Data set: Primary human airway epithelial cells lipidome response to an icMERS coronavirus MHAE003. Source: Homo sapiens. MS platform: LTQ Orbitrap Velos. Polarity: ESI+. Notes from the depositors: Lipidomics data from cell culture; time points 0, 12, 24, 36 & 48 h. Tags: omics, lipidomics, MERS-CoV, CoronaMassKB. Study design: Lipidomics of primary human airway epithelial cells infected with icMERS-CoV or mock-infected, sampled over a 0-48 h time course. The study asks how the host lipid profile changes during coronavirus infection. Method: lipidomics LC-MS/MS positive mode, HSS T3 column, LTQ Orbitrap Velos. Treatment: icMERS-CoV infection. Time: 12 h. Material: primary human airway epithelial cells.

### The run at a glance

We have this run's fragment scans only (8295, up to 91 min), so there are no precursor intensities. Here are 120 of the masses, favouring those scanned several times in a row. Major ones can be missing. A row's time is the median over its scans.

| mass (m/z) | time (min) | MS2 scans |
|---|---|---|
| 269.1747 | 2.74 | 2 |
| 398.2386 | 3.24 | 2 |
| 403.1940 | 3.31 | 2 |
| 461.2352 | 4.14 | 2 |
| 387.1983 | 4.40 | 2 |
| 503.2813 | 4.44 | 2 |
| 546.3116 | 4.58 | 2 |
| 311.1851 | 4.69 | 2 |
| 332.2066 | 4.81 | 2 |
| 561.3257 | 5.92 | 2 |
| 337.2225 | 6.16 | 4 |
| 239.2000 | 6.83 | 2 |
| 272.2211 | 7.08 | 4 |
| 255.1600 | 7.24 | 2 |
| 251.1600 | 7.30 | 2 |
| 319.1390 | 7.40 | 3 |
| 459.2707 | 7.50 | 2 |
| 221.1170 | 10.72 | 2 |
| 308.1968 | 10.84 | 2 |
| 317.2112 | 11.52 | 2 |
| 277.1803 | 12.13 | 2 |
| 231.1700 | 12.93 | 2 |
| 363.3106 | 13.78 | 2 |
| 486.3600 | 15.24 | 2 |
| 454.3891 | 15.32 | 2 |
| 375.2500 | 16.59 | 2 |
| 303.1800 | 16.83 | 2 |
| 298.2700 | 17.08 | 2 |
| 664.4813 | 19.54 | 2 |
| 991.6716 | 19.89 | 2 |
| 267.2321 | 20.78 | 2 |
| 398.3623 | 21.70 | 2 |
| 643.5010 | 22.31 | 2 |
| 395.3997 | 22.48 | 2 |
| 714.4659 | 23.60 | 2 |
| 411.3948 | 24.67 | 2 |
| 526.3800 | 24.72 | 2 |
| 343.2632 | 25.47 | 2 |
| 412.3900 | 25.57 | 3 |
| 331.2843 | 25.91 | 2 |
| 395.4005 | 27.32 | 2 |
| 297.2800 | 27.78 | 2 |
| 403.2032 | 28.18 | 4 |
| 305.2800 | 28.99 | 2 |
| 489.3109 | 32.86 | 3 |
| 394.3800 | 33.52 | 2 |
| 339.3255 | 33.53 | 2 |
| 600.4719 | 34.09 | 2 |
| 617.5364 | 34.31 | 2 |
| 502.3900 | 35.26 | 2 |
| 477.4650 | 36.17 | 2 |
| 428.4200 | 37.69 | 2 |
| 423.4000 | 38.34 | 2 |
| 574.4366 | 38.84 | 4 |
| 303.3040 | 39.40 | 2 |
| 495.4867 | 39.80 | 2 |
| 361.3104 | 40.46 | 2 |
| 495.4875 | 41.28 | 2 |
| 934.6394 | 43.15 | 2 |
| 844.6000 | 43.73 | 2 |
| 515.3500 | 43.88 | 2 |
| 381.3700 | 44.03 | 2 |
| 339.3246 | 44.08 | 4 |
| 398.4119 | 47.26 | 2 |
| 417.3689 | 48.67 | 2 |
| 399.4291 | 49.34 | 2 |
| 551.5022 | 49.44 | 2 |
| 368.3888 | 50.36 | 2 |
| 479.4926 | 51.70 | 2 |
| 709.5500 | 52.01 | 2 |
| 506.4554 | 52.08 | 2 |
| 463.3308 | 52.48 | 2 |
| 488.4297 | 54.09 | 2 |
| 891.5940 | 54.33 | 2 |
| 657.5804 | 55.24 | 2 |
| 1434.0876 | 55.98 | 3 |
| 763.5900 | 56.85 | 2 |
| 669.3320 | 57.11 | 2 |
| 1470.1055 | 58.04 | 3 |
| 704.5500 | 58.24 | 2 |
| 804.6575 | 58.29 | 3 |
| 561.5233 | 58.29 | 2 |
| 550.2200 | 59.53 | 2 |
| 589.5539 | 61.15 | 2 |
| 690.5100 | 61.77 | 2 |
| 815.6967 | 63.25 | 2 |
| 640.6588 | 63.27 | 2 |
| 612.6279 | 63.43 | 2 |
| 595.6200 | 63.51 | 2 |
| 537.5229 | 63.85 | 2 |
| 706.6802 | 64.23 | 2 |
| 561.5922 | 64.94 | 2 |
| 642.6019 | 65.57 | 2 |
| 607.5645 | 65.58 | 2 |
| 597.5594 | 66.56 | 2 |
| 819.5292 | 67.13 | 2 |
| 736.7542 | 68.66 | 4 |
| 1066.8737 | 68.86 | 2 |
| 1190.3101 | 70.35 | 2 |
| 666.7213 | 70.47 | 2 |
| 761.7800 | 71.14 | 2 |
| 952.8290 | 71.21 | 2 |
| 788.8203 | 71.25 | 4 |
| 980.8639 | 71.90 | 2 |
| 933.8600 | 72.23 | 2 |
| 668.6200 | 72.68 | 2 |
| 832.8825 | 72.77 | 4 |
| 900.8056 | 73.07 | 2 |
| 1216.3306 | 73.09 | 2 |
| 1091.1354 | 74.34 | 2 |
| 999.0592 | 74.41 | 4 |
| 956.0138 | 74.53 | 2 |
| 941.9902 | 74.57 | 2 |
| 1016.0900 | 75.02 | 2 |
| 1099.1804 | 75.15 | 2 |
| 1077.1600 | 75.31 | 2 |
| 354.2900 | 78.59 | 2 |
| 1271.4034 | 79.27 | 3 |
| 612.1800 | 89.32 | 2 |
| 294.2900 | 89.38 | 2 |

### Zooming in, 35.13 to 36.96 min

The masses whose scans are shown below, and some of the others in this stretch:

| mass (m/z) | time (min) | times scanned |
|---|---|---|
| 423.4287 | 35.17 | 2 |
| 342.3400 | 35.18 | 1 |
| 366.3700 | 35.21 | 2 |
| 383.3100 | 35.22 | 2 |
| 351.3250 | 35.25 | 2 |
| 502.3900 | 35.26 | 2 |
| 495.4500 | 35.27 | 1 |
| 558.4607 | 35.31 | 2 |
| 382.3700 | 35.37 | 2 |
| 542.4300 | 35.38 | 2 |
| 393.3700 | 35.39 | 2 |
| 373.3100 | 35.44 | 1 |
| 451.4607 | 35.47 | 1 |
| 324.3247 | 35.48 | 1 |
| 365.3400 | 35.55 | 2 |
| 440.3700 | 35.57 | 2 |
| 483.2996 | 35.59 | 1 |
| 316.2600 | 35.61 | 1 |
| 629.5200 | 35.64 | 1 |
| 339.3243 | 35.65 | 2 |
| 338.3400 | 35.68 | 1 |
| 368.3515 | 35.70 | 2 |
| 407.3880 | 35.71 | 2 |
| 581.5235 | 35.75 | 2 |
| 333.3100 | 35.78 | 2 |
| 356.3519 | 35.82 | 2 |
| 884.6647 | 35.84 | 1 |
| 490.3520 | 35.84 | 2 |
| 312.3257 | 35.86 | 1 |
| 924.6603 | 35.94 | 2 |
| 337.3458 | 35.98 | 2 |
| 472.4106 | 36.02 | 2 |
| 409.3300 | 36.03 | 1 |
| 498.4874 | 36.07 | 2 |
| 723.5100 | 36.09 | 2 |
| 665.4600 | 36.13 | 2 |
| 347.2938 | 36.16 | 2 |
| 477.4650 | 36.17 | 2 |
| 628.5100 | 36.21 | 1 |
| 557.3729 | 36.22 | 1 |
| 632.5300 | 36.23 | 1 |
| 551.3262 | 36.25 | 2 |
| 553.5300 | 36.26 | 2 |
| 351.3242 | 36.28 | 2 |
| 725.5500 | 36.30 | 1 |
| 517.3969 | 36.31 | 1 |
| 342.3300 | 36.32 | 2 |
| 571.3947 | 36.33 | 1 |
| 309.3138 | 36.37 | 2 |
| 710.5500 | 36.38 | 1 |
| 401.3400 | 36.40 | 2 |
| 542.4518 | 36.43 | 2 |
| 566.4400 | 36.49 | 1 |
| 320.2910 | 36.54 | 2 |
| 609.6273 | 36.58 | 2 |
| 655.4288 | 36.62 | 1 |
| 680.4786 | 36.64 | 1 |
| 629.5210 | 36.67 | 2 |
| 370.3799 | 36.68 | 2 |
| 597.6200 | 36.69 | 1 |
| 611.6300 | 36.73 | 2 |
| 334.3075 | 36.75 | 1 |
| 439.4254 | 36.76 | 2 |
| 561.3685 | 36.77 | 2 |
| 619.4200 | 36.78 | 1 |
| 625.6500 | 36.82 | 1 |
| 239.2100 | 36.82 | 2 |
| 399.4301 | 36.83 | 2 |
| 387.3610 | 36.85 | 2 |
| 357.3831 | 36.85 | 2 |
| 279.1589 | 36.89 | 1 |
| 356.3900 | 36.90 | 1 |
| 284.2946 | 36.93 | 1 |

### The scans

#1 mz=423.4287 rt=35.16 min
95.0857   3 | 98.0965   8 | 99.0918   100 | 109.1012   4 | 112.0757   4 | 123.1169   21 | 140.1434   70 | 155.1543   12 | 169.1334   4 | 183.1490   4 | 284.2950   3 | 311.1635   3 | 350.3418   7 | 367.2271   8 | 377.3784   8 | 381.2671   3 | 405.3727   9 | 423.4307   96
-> Tentatively N-(2,2,6,6-tetramethylpiperidin-4-yl)octadecanamide, CCCCCCCCCCCCCCCCCC(=O)NC1CC(C)(C)NC(C)(C)C1 or a related isomer (C27H54N2O, [M+H]+). Estimated probability 0.65.
Peaks:
423.4307: C27H55N2O+ (precursor)
377.3784: C26H49O+ (loss of CH6N2)
350.3418: C23H44NO+ (loss of C4H11N)
155.1543: C9H19N2+
140.1434: C9H18N+
123.1169: C9H15+
99.0918: C5H11N2+
98.0965: C6H12N+

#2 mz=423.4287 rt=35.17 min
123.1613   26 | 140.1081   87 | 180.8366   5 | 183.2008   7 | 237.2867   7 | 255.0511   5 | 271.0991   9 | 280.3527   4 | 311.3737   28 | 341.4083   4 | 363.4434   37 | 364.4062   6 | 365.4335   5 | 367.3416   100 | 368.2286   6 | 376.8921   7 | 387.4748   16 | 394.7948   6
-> Tentative composition C27H55N2O+. This scan alone may not settle the call. Much of the strong signal is not assigned to this ion.

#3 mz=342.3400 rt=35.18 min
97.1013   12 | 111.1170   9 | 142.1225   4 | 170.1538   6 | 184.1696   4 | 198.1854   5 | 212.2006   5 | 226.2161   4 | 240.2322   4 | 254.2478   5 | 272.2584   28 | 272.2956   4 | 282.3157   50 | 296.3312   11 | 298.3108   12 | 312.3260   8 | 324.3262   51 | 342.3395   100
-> Fragments with one fitting formula: 111.1170 C8H15+, 97.1013 C7H13+.

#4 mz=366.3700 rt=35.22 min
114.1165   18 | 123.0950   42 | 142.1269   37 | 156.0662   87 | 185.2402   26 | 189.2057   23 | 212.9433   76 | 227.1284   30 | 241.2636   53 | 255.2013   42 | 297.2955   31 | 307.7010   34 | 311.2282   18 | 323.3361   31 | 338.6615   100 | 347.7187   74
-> Ion formula C24H48NO+; adduct and structure open. This scan alone may not settle the call. Much of the strong signal is not assigned to this ion.

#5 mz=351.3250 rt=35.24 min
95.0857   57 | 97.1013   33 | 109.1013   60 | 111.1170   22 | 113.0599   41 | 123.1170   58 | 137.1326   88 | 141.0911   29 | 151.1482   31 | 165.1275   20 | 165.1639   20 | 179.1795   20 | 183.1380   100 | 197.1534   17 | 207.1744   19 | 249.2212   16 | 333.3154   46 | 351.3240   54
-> Ion formula C23H43O2+; adduct and structure open. Estimated probability 0.98.
Peaks:
351.3240: C23H43O2+ (precursor)
333.3154: C23H41O+ (loss of H2O)
249.2212: C17H29O+
207.1744: C14H23O+
197.1534: C12H21O2+
183.1380: C11H19O2+
179.1795: C13H23+
165.1639: C12H21+
165.1275: C11H17O+
151.1482: C11H19+
141.0911: C8H13O2+
137.1326: C10H17+
123.1170: C9H15+
113.0599: C6H9O2+
111.1170: C8H15+
109.1013: C8H13+
97.1013: C7H13+
95.0857: C7H11+

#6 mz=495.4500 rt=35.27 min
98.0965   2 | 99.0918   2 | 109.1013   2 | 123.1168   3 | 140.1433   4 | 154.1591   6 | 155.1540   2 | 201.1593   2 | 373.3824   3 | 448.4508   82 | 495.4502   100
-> Formula candidates: C30H59N2O3+, score 0.51. The first would be C30H58N2O3 as [M+H]+. If C30H59N2O3+: fragments: 154.1591 C10H20N+, 140.1433 C9H18N+.

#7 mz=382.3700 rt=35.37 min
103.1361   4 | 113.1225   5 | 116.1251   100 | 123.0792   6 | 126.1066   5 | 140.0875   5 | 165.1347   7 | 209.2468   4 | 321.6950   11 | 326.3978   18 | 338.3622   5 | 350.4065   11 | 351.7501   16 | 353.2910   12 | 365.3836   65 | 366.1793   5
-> Tentative composition C24H48NO2+. This scan alone may not settle the call. Much of the strong signal is not assigned to this ion.

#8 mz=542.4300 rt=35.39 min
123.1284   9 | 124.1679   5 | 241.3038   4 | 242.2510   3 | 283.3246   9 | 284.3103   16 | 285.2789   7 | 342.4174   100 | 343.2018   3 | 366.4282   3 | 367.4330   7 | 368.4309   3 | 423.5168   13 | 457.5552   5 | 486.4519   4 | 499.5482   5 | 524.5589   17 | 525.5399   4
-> Tentative composition C31H58NO6+. What was isolated is the M+2 isotope of that ion.

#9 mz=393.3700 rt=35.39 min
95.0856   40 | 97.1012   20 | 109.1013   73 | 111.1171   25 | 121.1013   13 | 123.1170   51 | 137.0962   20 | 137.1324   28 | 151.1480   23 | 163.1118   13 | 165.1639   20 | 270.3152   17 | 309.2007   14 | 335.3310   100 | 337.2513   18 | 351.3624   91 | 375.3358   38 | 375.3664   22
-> Fragments with one fitting formula: 165.1639 C12H21+, 151.1480 C11H19+, 137.1324 C10H17+, 123.1170 C9H15+, 121.1013 C9H13+, 111.1171 C8H15+, 109.1013 C8H13+, 97.1012 C7H13+, 95.0856 C7H11+. Formula candidates: C26H49O2+, score 0.17.

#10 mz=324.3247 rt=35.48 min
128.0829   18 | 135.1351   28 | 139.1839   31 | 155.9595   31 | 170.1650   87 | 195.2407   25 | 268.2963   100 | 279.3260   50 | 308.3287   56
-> Tentative composition C21H42NO+. This scan alone may not settle the call. Much of the strong signal is not assigned to this ion.

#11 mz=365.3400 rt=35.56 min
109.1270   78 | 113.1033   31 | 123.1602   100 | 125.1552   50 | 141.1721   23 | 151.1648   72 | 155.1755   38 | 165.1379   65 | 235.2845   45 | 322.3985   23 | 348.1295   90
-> Ion formula C24H45O2+; adduct and structure open. This scan alone may not settle the call. Much of the strong signal is not assigned to this ion.

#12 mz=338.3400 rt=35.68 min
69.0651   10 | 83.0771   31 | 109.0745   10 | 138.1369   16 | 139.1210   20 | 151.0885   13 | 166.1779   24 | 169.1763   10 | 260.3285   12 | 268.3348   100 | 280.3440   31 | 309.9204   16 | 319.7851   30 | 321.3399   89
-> Tentative composition C22H44NO+. This scan alone may not settle the call. Much of the strong signal is not assigned to this ion.

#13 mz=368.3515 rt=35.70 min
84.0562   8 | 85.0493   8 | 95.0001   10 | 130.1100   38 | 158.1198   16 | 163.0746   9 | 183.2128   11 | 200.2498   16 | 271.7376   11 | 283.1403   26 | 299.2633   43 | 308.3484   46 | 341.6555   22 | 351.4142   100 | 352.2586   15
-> Tentative composition C23H46NO2+. This scan alone may not settle the call. Much of the strong signal is not assigned to this ion.

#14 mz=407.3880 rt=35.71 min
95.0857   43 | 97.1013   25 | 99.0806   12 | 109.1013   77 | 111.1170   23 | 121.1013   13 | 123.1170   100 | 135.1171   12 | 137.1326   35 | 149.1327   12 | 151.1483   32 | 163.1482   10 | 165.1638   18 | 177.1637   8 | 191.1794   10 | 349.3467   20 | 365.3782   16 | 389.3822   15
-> C27H51O2+; most likely C27H50O2 as [M+H]+. No structure assigned. Estimated probability 0.91.
Peaks:
365.3782: C25H49O+ (loss of C2H2O)
349.3467: C24H45O+ (loss of C3H6O)
191.1794: C14H23+
177.1637: C13H21+
165.1638: C12H21+
163.1482: C12H19+
151.1483: C11H19+
149.1327: C11H17+
137.1326: C10H17+
135.1171: C10H15+
123.1170: C9H15+
121.1013: C9H13+
111.1170: C8H15+
109.1013: C8H13+
99.0806: C6H11O+
97.1013: C7H13+
95.0857: C7H11+

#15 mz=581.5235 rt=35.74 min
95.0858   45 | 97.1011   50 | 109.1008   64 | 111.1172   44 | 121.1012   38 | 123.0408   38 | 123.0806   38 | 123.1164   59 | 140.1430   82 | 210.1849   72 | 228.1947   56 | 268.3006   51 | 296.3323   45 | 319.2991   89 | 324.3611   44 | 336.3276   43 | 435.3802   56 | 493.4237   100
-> Formula candidates: C35H69N2O4+, score 0.60. If C35H69N2O4+: fragment formulas: 493.4237 C31H57O4+, 336.3276 C22H42NO+, 324.3611 C22H46N+, 319.2991 C22H39O+, 296.3323 C20H42N+, 268.3006 C18H38N+, 228.1947 C13H26NO2+, 210.1849 C13H24NO+, 140.1430 C9H18N+, 123.1164 C9H15+, 123.0806 C8H11O+, 123.0408 C2H7N2O4+, 121.1012 C9H13+, 111.1172 C8H15+, 109.1008 C8H13+, 97.1011 C7H13+, 95.0858 C7H11+.

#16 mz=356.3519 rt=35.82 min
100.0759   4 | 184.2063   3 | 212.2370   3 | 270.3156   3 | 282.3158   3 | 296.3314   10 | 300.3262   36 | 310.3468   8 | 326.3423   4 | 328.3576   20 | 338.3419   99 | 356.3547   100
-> C22H46NO2+; most likely C22H45NO2 as [M+H]+. No structure assigned. Estimated probability 0.97.
Peaks:
356.3547: C22H46NO2+ (precursor)
338.3419: C22H44NO+ (loss of H2O)
328.3576: C21H46NO+ (loss of CO)
326.3423: C21H44NO+ (loss of CH2O)
310.3468: C21H44N+ (loss of CH2O2)
300.3262: C19H42NO+ (loss of C3H4O)
296.3314: C20H42N+ (loss of C2H4O2)
100.0759: C5H10NO+

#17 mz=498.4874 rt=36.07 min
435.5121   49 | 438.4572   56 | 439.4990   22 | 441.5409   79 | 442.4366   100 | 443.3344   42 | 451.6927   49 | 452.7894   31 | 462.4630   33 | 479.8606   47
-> Tentative composition C31H64NO3+.

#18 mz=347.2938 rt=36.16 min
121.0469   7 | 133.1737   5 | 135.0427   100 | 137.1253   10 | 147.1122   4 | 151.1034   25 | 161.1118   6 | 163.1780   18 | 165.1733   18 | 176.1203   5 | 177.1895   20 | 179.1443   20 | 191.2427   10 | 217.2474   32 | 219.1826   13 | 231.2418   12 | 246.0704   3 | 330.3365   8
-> Ion formula C23H39O2+; adduct and structure open. This scan alone may not settle the call. Much of the strong signal is not assigned to this ion.

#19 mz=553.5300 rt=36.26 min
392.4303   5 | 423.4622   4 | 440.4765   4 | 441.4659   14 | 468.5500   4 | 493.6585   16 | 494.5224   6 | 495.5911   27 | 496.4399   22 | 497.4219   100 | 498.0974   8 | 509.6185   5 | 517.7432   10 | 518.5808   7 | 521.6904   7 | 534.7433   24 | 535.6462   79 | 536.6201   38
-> Likely inorganic or metal-containing ion. Estimated probability 0.65.

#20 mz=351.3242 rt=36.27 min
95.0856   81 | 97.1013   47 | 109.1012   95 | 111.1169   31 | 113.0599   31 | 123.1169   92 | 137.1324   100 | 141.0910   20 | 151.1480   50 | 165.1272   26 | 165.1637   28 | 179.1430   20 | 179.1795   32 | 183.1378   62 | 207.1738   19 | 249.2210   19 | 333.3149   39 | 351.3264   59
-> Ion formula C23H43O2+; adduct and structure open. Estimated probability 0.98.
Peaks:
351.3264: C23H43O2+ (precursor)
333.3149: C23H41O+ (loss of H2O)
249.2210: C17H29O+
207.1738: C14H23O+
183.1378: C11H19O2+
179.1795: C13H23+
179.1430: C12H19O+
165.1637: C12H21+
165.1272: C11H17O+
151.1480: C11H19+
141.0910: C8H13O2+
137.1324: C10H17+
123.1169: C9H15+
113.0599: C6H9O2+
111.1169: C8H15+
109.1012: C8H13+
97.1013: C7H13+
95.0856: C7H11+

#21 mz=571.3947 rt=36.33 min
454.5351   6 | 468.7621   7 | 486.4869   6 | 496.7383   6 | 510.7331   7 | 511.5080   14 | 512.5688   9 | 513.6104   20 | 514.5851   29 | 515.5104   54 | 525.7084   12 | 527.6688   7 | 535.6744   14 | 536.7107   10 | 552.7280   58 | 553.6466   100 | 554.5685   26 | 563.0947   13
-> Tentative composition C33H56NaO6+. This ion alone may not settle the call.

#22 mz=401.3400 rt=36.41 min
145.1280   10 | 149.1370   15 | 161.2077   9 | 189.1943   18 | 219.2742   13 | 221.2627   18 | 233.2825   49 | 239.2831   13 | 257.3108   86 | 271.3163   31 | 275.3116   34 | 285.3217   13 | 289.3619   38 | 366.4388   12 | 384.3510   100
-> Ion formula C27H45O2+; adduct and structure open. This scan alone may not settle the call. Much of the strong signal is not assigned to this ion.

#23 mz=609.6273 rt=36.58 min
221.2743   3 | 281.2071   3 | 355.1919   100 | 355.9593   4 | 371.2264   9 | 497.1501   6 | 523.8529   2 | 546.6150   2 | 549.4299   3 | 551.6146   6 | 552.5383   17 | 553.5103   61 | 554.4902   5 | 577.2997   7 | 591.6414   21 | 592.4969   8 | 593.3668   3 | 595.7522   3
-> Likely siloxane background ion. This scan alone may not settle the call. Estimated probability 0.93.

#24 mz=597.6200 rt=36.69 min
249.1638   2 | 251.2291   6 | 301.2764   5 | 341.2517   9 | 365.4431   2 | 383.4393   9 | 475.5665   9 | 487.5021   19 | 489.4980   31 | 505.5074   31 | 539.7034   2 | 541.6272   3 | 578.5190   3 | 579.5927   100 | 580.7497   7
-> Likely inorganic or metal-containing ion. Estimated probability 0.65.

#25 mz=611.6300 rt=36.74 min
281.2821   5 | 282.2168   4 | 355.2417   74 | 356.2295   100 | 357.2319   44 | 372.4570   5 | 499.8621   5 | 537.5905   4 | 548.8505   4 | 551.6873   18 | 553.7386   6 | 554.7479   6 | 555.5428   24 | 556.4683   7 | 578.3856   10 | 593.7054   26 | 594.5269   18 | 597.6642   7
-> Likely siloxane background ion. This scan alone may not settle the call. Estimated probability 0.93.

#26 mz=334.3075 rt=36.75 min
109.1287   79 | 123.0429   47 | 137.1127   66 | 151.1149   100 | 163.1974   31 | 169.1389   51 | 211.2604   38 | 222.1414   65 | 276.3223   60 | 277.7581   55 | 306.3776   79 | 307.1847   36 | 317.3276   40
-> Tentative composition C22H40NO+. This scan alone may not settle the call. Much of the strong signal is not assigned to this ion.

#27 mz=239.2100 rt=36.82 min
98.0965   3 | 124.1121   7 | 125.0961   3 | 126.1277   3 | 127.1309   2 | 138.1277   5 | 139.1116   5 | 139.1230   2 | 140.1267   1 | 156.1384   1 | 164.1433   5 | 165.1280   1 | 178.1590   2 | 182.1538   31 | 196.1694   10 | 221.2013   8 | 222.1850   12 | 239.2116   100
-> Ion formula C14H27N2O+; adduct and structure open. Estimated probability 0.95.
Peaks:
239.2116: C14H27N2O+ (precursor)
222.1850: C14H24NO+ (loss of NH3)
221.2013: C14H25N2+ (loss of H2O)
196.1694: C12H22NO+ (loss of C2H5N)
182.1538: C11H20NO+ (loss of C3H7N)
178.1590: C12H20N+ (loss of C2H7NO)
164.1433: C11H18N+ (loss of C3H9NO)
156.1384: C9H18NO+ (loss of C5H9N)
139.1230: C8H15N2+
139.1116: C9H15O+
138.1277: C9H16N+
126.1277: C8H16N+
125.0961: C8H13O+
124.1121: C8H14N+
98.0965: C6H12N+

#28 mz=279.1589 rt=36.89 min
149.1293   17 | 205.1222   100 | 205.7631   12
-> Ion formula C16H23O4+; adduct and structure open. Estimated probability 0.93.
Peaks:
205.1222: C13H17O2+ (loss of C3H6O2)

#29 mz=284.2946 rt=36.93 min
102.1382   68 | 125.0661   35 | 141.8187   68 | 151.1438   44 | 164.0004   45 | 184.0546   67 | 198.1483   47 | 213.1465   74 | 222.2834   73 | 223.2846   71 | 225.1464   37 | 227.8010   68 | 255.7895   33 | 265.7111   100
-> Tentative composition C18H38NO+. Much of the strong signal is not assigned to this ion.

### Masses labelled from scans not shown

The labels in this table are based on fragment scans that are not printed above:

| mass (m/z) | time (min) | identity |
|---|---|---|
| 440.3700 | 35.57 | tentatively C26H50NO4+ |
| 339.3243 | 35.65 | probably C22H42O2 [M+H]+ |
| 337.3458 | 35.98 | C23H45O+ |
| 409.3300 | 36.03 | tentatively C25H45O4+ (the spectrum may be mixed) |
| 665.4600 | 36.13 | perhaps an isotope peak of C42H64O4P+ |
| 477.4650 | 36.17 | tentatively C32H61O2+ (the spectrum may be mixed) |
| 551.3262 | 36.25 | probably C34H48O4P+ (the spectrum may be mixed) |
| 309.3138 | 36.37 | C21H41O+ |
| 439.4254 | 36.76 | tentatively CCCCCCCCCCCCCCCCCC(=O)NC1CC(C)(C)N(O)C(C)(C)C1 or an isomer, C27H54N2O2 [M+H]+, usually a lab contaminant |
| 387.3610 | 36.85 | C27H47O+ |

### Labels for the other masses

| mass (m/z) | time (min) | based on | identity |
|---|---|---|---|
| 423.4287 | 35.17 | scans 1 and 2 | tentatively N-(2,2,6,6-tetramethylpiperidin-4-yl)octadecanamide or an isomer, C27H54N2O [M+H]+, usually a lab contaminant |
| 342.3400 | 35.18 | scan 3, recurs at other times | not assigned (perhaps background, or a peak's tail) |
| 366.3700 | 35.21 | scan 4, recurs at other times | probably C24H48NO+ (the spectrum may be mixed) (perhaps background, or a peak's tail) |
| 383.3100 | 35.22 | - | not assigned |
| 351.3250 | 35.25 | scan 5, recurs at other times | C23H43O2+ (perhaps background, or a peak's tail) |
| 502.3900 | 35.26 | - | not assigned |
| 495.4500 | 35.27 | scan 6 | not assigned |
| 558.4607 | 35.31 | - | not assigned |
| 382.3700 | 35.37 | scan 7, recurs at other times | tentatively C24H48NO2+ (the spectrum may be mixed) (perhaps background, or a peak's tail) |
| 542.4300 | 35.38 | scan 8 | perhaps an isotope peak of C31H58NO6+ |
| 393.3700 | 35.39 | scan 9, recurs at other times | not assigned (perhaps background, or a peak's tail) |
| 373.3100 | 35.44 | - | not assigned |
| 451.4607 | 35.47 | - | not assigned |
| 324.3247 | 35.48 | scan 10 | tentatively C21H42NO+ (the spectrum may be mixed) |
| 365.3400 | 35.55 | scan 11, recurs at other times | probably C24H45O2+ (the spectrum may be mixed) (perhaps background, or a peak's tail) |
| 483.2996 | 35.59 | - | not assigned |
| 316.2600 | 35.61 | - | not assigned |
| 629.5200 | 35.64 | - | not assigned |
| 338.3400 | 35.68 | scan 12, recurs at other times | tentatively C22H44NO+ (the spectrum may be mixed) (perhaps background, or a peak's tail) |
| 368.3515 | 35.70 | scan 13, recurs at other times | tentatively C23H46NO2+ (the spectrum may be mixed) (perhaps background, or a peak's tail) |
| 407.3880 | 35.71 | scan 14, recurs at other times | probably C27H50O2 [M+H]+ (perhaps background, or a peak's tail) |
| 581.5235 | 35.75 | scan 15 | not assigned |
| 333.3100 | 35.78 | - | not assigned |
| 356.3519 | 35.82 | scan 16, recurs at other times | probably C22H45NO2 [M+H]+ (perhaps background, or a peak's tail) |
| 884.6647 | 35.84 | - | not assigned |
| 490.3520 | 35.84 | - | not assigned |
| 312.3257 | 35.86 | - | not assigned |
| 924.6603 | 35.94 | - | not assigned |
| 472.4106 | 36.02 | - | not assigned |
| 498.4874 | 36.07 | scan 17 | tentatively C31H64NO3+ |
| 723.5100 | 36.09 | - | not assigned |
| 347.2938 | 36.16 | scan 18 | probably C23H39O2+ (the spectrum may be mixed) |
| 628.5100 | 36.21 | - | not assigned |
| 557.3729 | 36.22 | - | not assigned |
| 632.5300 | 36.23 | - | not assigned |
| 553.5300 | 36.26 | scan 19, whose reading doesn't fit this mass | not assigned |
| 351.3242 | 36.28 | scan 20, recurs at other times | C23H43O2+ (perhaps background, or a peak's tail) |
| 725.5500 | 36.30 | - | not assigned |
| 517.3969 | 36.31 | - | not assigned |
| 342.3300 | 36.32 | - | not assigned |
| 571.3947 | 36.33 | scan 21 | tentatively C33H56NaO6+ |
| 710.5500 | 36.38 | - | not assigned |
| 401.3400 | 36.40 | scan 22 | probably C27H45O2+ (the spectrum may be mixed) |
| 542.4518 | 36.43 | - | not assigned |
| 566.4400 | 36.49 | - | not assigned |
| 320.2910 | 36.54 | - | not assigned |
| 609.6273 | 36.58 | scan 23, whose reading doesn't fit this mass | not assigned |
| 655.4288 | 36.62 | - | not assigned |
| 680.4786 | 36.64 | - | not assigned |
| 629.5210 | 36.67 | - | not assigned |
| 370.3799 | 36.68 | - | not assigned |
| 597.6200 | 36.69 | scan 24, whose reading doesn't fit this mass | not assigned |
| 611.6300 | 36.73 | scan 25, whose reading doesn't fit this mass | not assigned |
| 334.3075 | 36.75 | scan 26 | tentatively C22H40NO+ (the spectrum may be mixed) |
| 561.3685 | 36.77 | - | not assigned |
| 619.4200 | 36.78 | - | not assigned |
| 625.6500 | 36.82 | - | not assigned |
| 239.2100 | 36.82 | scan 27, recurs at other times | C14H27N2O+ (perhaps background, or a peak's tail) |
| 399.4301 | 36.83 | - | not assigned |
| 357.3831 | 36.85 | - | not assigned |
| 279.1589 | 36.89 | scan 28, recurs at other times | C16H23O4+ (perhaps background, or a peak's tail) |
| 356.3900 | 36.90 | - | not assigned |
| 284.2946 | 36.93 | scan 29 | tentatively C18H38NO+ (the spectrum may be mixed) |